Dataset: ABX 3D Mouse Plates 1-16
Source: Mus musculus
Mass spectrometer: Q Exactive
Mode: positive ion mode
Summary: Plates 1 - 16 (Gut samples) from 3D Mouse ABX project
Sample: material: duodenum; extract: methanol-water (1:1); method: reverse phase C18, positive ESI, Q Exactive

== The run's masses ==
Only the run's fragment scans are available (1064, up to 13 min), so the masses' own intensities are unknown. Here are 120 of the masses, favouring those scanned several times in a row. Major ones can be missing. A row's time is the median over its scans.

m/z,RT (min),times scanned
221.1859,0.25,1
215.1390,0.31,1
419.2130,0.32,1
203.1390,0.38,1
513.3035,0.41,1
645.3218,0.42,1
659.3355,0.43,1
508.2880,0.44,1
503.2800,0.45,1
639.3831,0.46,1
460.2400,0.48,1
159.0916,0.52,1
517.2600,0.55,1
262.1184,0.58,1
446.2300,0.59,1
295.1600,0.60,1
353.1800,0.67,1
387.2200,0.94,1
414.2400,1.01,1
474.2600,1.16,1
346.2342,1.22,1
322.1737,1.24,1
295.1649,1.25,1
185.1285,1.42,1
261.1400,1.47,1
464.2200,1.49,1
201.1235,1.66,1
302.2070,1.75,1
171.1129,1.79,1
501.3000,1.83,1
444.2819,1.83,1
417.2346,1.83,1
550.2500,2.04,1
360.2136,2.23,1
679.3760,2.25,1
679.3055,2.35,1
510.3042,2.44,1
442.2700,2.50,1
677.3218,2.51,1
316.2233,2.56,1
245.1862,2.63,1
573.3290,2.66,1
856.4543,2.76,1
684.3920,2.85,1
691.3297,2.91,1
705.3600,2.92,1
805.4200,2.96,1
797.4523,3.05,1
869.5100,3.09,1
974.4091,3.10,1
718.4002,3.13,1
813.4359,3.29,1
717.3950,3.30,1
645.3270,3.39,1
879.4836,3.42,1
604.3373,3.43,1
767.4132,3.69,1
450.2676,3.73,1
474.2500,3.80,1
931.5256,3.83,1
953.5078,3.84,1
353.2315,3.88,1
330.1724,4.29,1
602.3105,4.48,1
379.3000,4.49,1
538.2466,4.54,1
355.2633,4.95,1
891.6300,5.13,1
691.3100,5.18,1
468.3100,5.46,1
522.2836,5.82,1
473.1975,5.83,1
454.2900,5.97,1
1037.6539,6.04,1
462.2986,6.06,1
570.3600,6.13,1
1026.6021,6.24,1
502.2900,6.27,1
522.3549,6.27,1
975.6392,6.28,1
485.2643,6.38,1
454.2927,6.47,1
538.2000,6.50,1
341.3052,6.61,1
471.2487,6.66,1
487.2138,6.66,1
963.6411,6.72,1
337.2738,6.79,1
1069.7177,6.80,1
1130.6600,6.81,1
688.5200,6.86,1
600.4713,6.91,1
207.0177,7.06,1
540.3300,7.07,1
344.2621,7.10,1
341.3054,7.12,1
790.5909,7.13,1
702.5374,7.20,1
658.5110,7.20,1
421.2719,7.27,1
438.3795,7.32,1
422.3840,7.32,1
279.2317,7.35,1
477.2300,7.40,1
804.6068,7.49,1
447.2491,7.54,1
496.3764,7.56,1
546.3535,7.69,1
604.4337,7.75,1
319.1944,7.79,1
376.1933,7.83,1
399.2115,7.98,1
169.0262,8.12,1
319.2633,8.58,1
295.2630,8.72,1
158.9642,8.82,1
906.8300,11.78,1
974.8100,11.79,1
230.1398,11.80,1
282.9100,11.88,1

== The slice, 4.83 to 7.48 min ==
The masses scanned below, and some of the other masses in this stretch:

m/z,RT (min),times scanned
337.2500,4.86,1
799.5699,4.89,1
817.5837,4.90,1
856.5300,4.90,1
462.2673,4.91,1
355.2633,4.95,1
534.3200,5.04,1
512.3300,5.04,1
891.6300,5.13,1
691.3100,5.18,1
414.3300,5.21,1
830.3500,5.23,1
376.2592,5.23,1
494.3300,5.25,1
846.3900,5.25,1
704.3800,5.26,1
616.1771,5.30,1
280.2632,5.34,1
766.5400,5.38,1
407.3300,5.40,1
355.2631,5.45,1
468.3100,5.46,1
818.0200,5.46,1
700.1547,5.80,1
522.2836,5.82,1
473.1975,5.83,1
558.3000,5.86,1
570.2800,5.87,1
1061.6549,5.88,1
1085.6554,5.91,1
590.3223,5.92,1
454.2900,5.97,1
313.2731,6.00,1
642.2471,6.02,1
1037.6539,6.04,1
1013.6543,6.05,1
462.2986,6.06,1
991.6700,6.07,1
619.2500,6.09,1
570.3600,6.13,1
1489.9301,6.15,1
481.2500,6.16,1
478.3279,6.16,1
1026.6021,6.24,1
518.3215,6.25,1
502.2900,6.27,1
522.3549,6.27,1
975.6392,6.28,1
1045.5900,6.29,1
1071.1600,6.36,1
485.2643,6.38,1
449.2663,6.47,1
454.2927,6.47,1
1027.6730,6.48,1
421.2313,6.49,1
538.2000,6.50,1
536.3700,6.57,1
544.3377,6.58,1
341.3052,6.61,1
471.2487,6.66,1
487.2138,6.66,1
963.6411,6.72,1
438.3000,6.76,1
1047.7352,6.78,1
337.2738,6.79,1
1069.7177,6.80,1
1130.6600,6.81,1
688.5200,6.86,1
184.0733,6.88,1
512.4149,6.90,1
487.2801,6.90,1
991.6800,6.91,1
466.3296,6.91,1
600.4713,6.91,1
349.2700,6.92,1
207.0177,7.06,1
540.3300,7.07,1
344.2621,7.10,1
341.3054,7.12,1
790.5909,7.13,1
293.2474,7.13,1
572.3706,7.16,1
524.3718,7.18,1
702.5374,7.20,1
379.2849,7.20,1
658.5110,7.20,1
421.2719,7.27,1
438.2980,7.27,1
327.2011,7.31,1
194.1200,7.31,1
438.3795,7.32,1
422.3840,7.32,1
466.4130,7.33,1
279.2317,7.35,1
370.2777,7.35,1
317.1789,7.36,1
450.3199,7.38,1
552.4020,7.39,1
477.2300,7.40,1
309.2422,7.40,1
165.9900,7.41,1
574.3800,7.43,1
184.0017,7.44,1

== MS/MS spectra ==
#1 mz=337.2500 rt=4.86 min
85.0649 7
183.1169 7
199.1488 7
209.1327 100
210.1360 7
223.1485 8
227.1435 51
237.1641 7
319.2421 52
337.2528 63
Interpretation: By mass alone: 85.0649 C5H9O+. Formula: undetermined. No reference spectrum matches.

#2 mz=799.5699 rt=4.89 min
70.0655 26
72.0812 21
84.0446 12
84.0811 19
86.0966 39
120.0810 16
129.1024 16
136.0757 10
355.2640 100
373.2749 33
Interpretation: By mass alone: 136.0757 C8H10NO+, 120.0810 C8H10N+, 86.0966 C5H12N+, 84.0811 C5H10N+, 84.0446 C4H6NO+, 72.0812 C4H10N+, 70.0655 C4H8N+. Possible markers: 120.0810 (phenylalanine immonium), 86.0966 (leucine or isoleucine immonium), 84.0811 (lysine or pipecolate immonium). Formula: undetermined. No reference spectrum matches.

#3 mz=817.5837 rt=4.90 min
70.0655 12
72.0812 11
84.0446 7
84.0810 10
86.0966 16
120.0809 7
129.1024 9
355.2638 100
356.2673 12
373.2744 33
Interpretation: By mass alone: 120.0809 C8H10N+, 86.0966 C5H12N+, 84.0810 C5H10N+, 84.0446 C4H6NO+, 72.0812 C4H10N+, 70.0655 C4H8N+. Possible markers: 86.0966 (leucine or isoleucine immonium). Formula: undetermined. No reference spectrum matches.

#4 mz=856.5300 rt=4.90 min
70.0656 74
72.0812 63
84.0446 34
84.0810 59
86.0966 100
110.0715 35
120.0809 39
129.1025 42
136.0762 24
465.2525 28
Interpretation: By mass alone: 136.0762 C8H10NO+, 120.0809 C8H10N+, 110.0715 C5H8N3+, 86.0966 C5H12N+, 84.0810 C5H10N+, 84.0446 C4H6NO+, 72.0812 C4H10N+, 70.0656 C4H8N+. Possible markers: 136.0762 (tyrosine immonium), 120.0809 (phenylalanine immonium), 110.0715 (histidine immonium). Formula: undetermined. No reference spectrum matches.

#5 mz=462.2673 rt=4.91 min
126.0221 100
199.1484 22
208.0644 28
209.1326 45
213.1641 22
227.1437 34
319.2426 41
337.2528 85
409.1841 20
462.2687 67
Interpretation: Best ion formula, uncertain: C26H40NO4S+.
Annotated peaks:
  m/z 126.0221 C2H8NO3S+
  m/z 199.1484 C15H19+
  m/z 208.0644 C7H14NO4S+
  m/z 209.1326 C16H17+
  m/z 213.1641 C16H21+
  m/z 227.1437 C16H19O+
  m/z 319.2426 C24H31+
  m/z 337.2528 C24H33O+
  m/z 462.2687 precursor

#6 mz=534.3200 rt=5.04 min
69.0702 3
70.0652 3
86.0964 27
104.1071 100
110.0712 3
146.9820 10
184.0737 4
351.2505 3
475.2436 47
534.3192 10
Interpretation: A weak lead: LPC 16:0;O, C24H50NO8P, [M+Na]+.
Annotated peaks:
  m/z 86.0964 C5H12N+
  m/z 104.1071 C5H14NO+
  m/z 146.9820 C2H5NaO4P+
  m/z 475.2436 C21H41NaO8P+ (loss of C3H9N)
  m/z 534.3192 precursor

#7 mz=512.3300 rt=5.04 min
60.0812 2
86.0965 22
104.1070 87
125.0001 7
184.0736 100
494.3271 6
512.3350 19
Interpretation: By mass alone: 104.1070 C5H14NO+, 86.0965 C5H12N+. Possible markers: 104.1070 (choline). Formula: undetermined. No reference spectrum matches.

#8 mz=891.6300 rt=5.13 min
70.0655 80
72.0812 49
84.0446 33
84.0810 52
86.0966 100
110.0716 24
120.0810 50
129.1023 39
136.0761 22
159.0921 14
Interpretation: By mass alone: 159.0921 C10H11N2+, 136.0761 C8H10NO+, 120.0810 C8H10N+, 110.0716 C5H8N3+, 86.0966 C5H12N+, 84.0810 C5H10N+, 84.0446 C4H6NO+, 72.0812 C4H10N+, 70.0655 C4H8N+. Possible markers: 136.0761 (tyrosine immonium), 120.0810 (phenylalanine immonium), 110.0716 (histidine immonium). Formula: undetermined. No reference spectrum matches.

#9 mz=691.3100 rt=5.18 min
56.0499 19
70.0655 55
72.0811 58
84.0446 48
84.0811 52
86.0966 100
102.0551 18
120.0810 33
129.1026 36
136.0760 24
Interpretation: By mass alone: 136.0760 C8H10NO+, 120.0810 C8H10N+, 102.0551 C4H8NO2+, 86.0966 C5H12N+, 84.0811 C5H10N+, 84.0446 C4H6NO+, 72.0811 C4H10N+, 70.0655 C4H8N+, 56.0499 C3H6N+. Possible markers: 136.0760 (tyrosine immonium), 120.0810 (phenylalanine immonium), 86.0966 (leucine or isoleucine immonium). Formula: undetermined. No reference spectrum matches.

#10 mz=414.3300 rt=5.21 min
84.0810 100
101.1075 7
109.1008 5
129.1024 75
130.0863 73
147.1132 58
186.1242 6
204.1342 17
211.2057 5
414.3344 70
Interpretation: By mass alone: 147.1132 C6H15N2O2+, 130.0863 C6H12NO2+, 101.1075 C5H13N2+, 84.0810 C5H10N+. Possible markers: 84.0810 (lysine or pipecolate immonium). Formula: undetermined. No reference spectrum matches.

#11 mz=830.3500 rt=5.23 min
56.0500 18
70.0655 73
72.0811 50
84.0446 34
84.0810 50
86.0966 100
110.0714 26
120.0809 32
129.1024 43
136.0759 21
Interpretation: By mass alone: 136.0759 C8H10NO+, 120.0809 C8H10N+, 110.0714 C5H8N3+, 86.0966 C5H12N+, 84.0810 C5H10N+, 84.0446 C4H6NO+, 72.0811 C4H10N+, 70.0655 C4H8N+, 56.0500 C3H6N+. Possible markers: 136.0759 (tyrosine immonium), 120.0809 (phenylalanine immonium), 110.0714 (histidine immonium). Formula: undetermined. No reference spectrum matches.

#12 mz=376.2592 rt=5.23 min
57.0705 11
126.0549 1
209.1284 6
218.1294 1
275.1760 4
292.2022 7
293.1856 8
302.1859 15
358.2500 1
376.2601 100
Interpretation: [M+H]+ of C21H33N3O3, probably CC(C)(C)C(=O)Nc1cc(NC(=O)C(C)(C)C)cc(NC(=O)C(C)(C)C)c1. Class: Benzene and substituted derivatives.
Annotated peaks:
  m/z 57.0705 C4H9+
  m/z 126.0549 C6H8NO2+
  m/z 209.1284 C11H17N2O2+
  m/z 218.1294 C12H16N3O+
  m/z 275.1760 C16H23N2O2+
  m/z 292.2022 C16H26N3O2+ (loss of C5H8O)
  m/z 293.1856 C16H25N2O3+ (loss of C5H9N)
  m/z 302.1859 C17H24N3O2+ (loss of C4H10O)
  m/z 358.2500 C21H32N3O2+ (loss of H2O)
  m/z 376.2601 precursor
Chance of each structure for C21H33N3O3 [M+H]+:
  CC(C)(C)C(=O)Nc1cc(NC(=O)C(C)(C)C)cc(NC(=O)C(C)(C)C)c1 76%
  other 24%

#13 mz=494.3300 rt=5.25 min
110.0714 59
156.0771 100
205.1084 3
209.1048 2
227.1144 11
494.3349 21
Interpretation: By mass alone: 156.0771 C6H10N3O2+, 110.0714 C5H8N3+. Possible markers: 110.0714 (histidine immonium). Formula: undetermined. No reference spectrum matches.

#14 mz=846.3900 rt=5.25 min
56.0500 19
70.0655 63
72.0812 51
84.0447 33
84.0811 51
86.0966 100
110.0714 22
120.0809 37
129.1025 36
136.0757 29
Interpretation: By mass alone: 136.0757 C8H10NO+, 120.0809 C8H10N+, 110.0714 C5H8N3+, 86.0966 C5H12N+, 84.0811 C5H10N+, 84.0447 C4H6NO+, 72.0812 C4H10N+, 70.0655 C4H8N+, 56.0500 C3H6N+. Possible markers: 136.0757 (tyrosine immonium), 120.0809 (phenylalanine immonium), 110.0714 (histidine immonium). Formula: undetermined. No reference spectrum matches.

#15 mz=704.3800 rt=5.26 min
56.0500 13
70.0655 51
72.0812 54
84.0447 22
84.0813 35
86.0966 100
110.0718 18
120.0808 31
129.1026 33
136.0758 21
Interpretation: By mass alone: 136.0758 C8H10NO+, 120.0808 C8H10N+, 86.0966 C5H12N+, 84.0813 C5H10N+, 84.0447 C4H6NO+, 72.0812 C4H10N+, 70.0655 C4H8N+, 56.0500 C3H6N+. Possible markers: 136.0758 (tyrosine immonium), 120.0808 (phenylalanine immonium), 86.0966 (leucine or isoleucine immonium). Formula: undetermined. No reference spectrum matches.

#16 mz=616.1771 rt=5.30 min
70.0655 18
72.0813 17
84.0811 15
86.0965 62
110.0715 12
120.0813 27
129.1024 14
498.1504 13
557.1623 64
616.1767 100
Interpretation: By mass alone: 120.0813 C8H10N+, 110.0715 C5H8N3+, 86.0965 C5H12N+, 84.0811 C5H10N+, 72.0813 C4H10N+, 70.0655 C4H8N+. Possible markers: 120.0813 (phenylalanine immonium), 110.0715 (histidine immonium), 86.0965 (leucine or isoleucine immonium). Formula candidates: C28H30N3O13+ 0.25. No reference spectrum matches.

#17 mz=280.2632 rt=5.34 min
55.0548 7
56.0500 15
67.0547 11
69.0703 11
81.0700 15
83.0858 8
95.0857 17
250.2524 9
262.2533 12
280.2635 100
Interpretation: A weak lead: SPB 18:2;O2, C18H35NO2, [M+H-H2O]+.
Annotated peaks:
  m/z 55.0548 C4H7+
  m/z 56.0500 C3H6N+
  m/z 67.0547 C5H7+
  m/z 69.0703 C5H9+
  m/z 81.0700 C6H9+
  m/z 83.0858 C6H11+
  m/z 95.0857 C7H11+
  m/z 250.2524 C17H32N+ (loss of CH2O)
  m/z 262.2533 C18H32N+ (loss of H2O)
  m/z 280.2635 precursor

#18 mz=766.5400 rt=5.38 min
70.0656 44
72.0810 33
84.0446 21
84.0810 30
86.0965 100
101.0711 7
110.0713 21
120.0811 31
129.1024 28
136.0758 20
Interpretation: Best ion formula, uncertain: C43H77NO8P+.
Annotated peaks:
  m/z 70.0656 C4H8N+
  m/z 72.0810 C4H10N+
  m/z 84.0446 C4H6NO+
  m/z 84.0810 C5H10N+
  m/z 86.0965 C5H12N+
  m/z 120.0811 C8H10N+
  m/z 136.0758 C8H10NO+

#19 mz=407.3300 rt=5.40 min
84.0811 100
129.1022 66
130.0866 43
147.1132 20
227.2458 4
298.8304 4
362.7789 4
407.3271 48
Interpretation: By mass alone: 147.1132 C6H15N2O2+, 130.0866 C6H12NO2+, 84.0811 C5H10N+. Possible markers: 84.0811 (lysine or pipecolate immonium). Formula: undetermined. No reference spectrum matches.

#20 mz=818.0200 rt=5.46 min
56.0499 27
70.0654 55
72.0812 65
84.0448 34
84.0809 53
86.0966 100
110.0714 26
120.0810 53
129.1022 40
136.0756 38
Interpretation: By mass alone: 120.0810 C8H10N+, 110.0714 C5H8N3+, 86.0966 C5H12N+, 84.0809 C5H10N+, 84.0448 C4H6NO+, 72.0812 C4H10N+, 70.0654 C4H8N+, 56.0499 C3H6N+. Possible markers: 120.0810 (phenylalanine immonium), 110.0714 (histidine immonium), 86.0966 (leucine or isoleucine immonium). Formula: undetermined. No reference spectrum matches.

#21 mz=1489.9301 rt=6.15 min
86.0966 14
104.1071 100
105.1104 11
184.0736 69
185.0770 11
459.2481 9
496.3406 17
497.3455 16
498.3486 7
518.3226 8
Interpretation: By mass alone: 104.1071 C5H14NO+, 86.0966 C5H12N+. Possible markers: 104.1071 (choline). Formula: undetermined. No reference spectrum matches.

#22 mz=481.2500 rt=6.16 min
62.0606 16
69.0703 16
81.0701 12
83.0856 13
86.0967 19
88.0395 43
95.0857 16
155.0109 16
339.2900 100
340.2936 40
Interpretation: By mass alone: 95.0857 C7H11+, 88.0395 C3H6NO2+, 86.0967 C5H12N+, 83.0856 C6H11+, 81.0701 C6H9+, 69.0703 C5H9+, 62.0606 C2H8NO+. Formula: undetermined. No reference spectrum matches.

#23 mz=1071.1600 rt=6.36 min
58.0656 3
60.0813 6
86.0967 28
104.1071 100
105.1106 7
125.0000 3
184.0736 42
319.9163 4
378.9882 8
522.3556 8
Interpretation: By mass alone: 104.1071 C5H14NO+, 86.0967 C5H12N+, 60.0813 C3H10N+. Possible markers: 104.1071 (choline). Formula: undetermined. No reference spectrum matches.

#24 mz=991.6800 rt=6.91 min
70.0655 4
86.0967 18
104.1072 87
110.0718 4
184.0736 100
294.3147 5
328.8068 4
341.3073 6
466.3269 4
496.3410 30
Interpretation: By mass alone: 104.1072 C5H14NO+, 86.0967 C5H12N+. Possible markers: 104.1072 (choline). Formula: undetermined. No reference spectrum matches.

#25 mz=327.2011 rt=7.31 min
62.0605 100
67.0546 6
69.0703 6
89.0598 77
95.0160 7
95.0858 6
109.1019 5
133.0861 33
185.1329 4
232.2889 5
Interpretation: The ion is C14H31O8+. Class: Organooxygen compounds.
Annotated peaks:
  m/z 67.0546 C5H7+
  m/z 69.0703 C5H9+
  m/z 89.0598 C4H9O2+
  m/z 95.0858 C7H11+
  m/z 109.1019 C8H13+
  m/z 133.0861 C6H13O3+

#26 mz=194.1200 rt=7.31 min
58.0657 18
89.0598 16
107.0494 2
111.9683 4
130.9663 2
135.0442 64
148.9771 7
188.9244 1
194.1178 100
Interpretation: Likely formula C11H15NO2 ([M+H]+, ion C11H16NO2+).
Annotated peaks:
  m/z 58.0657 C3H8N+
  m/z 135.0442 C8H7O2+ (loss of C3H9N)
  m/z 194.1178 precursor
Chance of each structure for C11H15NO2 [M+H]+:
  Butyl 4-aminobenzoate, CCCCOC(=O)c1ccc(N)cc1 35%
  pentyl pyridine-4-carboxylate, CCCCCOC(=O)c1ccncc1 4%
  other 61%

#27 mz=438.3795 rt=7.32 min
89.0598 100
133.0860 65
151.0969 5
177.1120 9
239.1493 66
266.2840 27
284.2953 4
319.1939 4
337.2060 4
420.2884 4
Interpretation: Likely formula C23H48O6 ([M+NH4]+, ion C23H52NO6+). Class: Organooxygen compounds.
Annotated peaks:
  m/z 151.0969 C6H15O4+
  m/z 239.1493 C10H23O6+
Chance of each structure for C23H48O6 [M+NH4]+:
  CCCCCCCCCCCC(C)OCCOCCOCCOCCOCCO (in silico) 12%
  2-[2-[2-[2-(2-tridecoxyethoxy)ethoxy]ethoxy]ethoxy]ethanol, CCCCCCCCCCCCCOCCOCCOCCOCCOCCO 11%
  other 77%

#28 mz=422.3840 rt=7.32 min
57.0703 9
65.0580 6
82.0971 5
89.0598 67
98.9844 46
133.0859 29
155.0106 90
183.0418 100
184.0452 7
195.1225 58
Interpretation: Best ion formula, uncertain: C23H52NO5+. Much of the strong signal is not assigned to this ion.

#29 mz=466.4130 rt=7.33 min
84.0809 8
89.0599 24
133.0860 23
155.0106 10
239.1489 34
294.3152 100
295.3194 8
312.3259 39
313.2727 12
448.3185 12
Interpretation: Best ion formula, uncertain: C25H56NO6+.

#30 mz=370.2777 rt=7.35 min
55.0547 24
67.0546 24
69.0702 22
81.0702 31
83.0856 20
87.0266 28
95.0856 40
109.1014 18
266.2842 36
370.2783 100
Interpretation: Best ion formula, uncertain: C21H40NO2S+.
Annotated peaks:
  m/z 55.0547 C4H7+
  m/z 67.0546 C5H7+
  m/z 69.0702 C5H9+
  m/z 81.0702 C6H9+
  m/z 83.0856 C6H11+
  m/z 87.0266 C4H7S+
  m/z 95.0856 C7H11+
  m/z 109.1014 C8H13+
  m/z 266.2842 C18H36N+
  m/z 370.2783 precursor
Chance of each structure for C21H39NO2S [M+H]+:
  CCCCCCCCC=CCCCCCCCC1NC(C(=O)O)CS1 (in silico) 16%
  other 84%

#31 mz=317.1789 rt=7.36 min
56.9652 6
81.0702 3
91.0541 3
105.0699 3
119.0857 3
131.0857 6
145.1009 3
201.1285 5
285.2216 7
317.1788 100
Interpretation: By mass alone: 145.1009 C11H13+, 131.0857 C10H11+, 119.0857 C9H11+, 105.0699 C8H9+, 91.0541 C7H7+, 81.0702 C6H9+. Possible markers: 91.0541 (benzyl or tropylium). Formula: undetermined. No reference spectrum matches.

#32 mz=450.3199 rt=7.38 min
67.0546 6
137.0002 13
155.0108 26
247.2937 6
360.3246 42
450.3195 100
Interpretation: Best ion formula, uncertain: C24H45NNaO5+. A better scan would help confirm this.
Annotated peaks:
  m/z 67.0546 C5H7+
  m/z 360.3246 C22H43NNaO+ (loss of C2H2O4)
  m/z 450.3195 precursor

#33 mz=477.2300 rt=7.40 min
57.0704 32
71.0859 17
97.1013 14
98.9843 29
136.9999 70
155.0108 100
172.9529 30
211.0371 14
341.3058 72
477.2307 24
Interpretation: By mass alone: 97.1013 C7H13+, 71.0859 C5H11+, 57.0704 C4H9+. Formula: undetermined. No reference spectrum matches.

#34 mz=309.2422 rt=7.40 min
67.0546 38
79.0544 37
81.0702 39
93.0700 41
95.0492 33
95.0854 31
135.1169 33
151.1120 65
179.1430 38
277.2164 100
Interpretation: Probably FA 18:3;O methyl ester, C19H32O3, as [M+H]+.
Annotated peaks:
  m/z 67.0546 C5H7+
  m/z 79.0544 C6H7+
  m/z 81.0702 C6H9+
  m/z 93.0700 C7H9+
  m/z 95.0492 C6H7O+
  m/z 95.0854 C7H11+
  m/z 135.1169 C10H15+
  m/z 151.1120 C10H15O+
  m/z 179.1430 C12H19O+
  m/z 277.2164 C18H29O2+ (loss of CH4O)

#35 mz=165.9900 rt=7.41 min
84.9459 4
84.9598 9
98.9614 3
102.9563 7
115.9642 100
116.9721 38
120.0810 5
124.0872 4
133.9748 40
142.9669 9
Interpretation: Reads as inorganic or metal-containing ion.

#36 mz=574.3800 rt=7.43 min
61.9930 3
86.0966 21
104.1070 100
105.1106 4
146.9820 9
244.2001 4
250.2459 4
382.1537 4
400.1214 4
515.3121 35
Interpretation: By mass alone: 104.1070 C5H14NO+, 86.0966 C5H12N+. Possible markers: 104.1070 (choline), 86.0966 (leucine or isoleucine immonium). Formula: undetermined. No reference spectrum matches.

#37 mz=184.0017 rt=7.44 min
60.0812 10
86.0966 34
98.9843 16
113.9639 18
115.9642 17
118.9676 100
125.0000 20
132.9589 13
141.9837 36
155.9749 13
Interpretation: Reads as inorganic or metal-containing ion.

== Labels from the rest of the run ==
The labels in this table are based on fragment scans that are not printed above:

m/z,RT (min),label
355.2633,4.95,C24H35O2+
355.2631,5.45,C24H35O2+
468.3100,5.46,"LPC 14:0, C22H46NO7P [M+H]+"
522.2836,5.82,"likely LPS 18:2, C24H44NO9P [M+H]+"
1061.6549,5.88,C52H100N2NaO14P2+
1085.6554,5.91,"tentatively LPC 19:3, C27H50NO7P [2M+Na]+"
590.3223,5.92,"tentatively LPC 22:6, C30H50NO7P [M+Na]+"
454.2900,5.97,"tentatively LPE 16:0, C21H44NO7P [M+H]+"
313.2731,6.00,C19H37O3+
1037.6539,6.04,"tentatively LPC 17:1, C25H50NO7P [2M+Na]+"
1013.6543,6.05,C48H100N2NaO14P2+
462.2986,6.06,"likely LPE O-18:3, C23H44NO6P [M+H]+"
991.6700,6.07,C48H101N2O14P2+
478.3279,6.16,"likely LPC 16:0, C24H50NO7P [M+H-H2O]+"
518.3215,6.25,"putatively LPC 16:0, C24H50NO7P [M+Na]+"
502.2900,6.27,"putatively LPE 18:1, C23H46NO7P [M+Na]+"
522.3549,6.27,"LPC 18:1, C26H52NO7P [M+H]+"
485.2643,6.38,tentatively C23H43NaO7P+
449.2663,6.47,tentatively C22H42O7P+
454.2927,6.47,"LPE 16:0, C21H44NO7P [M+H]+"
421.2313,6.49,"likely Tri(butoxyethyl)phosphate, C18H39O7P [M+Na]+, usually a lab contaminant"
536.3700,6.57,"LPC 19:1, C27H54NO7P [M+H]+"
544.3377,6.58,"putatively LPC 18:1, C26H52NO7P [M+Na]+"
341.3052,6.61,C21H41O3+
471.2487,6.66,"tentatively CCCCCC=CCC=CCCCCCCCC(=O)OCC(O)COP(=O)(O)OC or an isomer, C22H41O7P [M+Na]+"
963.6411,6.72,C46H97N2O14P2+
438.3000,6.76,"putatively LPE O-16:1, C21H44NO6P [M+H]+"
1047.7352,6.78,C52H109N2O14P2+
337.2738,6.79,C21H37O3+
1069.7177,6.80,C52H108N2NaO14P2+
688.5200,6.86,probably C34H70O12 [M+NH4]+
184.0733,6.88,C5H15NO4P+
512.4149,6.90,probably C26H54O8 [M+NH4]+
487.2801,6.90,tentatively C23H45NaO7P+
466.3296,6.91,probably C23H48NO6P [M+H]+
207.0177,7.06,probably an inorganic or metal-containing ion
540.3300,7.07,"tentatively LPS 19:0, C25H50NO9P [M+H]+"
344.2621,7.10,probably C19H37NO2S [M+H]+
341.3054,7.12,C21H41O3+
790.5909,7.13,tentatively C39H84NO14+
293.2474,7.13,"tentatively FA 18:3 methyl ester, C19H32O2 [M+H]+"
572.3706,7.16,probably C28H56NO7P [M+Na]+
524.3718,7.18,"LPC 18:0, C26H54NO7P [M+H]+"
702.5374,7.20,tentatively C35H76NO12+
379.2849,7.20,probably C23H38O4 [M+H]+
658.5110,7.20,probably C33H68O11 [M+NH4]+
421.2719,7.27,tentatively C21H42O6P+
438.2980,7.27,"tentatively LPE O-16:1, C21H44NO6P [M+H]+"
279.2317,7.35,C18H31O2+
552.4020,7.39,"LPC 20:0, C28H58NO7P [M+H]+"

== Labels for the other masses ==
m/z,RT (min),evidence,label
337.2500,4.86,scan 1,unlabelled
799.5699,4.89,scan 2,unlabelled
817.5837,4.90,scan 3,unlabelled
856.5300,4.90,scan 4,unlabelled
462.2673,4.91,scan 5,tentatively C26H40NO4S+
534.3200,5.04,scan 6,"tentatively LPC 16:0;O, C24H50NO8P [M+Na]+"
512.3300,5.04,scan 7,unlabelled
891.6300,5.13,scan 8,unlabelled
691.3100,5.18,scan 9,unlabelled
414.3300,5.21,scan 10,unlabelled
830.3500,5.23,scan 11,unlabelled
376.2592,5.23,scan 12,"likely CC(C)(C)C(=O)Nc1cc(NC(=O)C(C)(C)C)cc(NC(=O)C(C)(C)C)c1, C21H33N3O3 [M+H]+, usually a lab contaminant"
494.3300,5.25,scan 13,unlabelled
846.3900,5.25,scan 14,unlabelled
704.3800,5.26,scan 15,unlabelled
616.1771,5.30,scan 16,unlabelled
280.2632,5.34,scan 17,"tentatively SPB 18:2;O2, C18H35NO2 [M+H-H2O]+"
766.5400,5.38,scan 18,tentatively C43H77NO8P+
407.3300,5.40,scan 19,unlabelled
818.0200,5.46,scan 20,unlabelled
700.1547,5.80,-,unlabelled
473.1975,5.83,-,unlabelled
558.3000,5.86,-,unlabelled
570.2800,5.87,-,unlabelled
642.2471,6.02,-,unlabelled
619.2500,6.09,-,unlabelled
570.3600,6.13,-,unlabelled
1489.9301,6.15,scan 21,unlabelled
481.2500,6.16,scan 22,unlabelled
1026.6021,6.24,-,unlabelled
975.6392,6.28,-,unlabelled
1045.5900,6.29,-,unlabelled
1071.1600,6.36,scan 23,unlabelled
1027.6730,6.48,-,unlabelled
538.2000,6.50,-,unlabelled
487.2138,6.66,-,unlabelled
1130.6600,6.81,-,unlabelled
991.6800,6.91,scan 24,unlabelled
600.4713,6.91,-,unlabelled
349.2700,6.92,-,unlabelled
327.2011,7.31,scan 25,C14H31O8+
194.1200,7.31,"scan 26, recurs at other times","probably C11H15NO2 [M+H]+ (perhaps background, or a peak's tail)"
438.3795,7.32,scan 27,probably C23H48O6 [M+NH4]+
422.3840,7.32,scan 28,tentatively C23H52NO5+ (the spectrum may be mixed)
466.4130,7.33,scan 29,tentatively C25H56NO6+
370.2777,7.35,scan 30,tentatively C21H40NO2S+
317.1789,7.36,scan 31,unlabelled
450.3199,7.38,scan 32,tentatively C24H45NNaO5+
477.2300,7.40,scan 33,unlabelled
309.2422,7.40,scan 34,"likely FA 18:3;O methyl ester, C19H32O3 [M+H]+"
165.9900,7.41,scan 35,probably an inorganic or metal-containing ion
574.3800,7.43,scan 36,unlabelled
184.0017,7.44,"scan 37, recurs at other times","probably an inorganic or metal-containing ion (perhaps background, or a peak's tail)"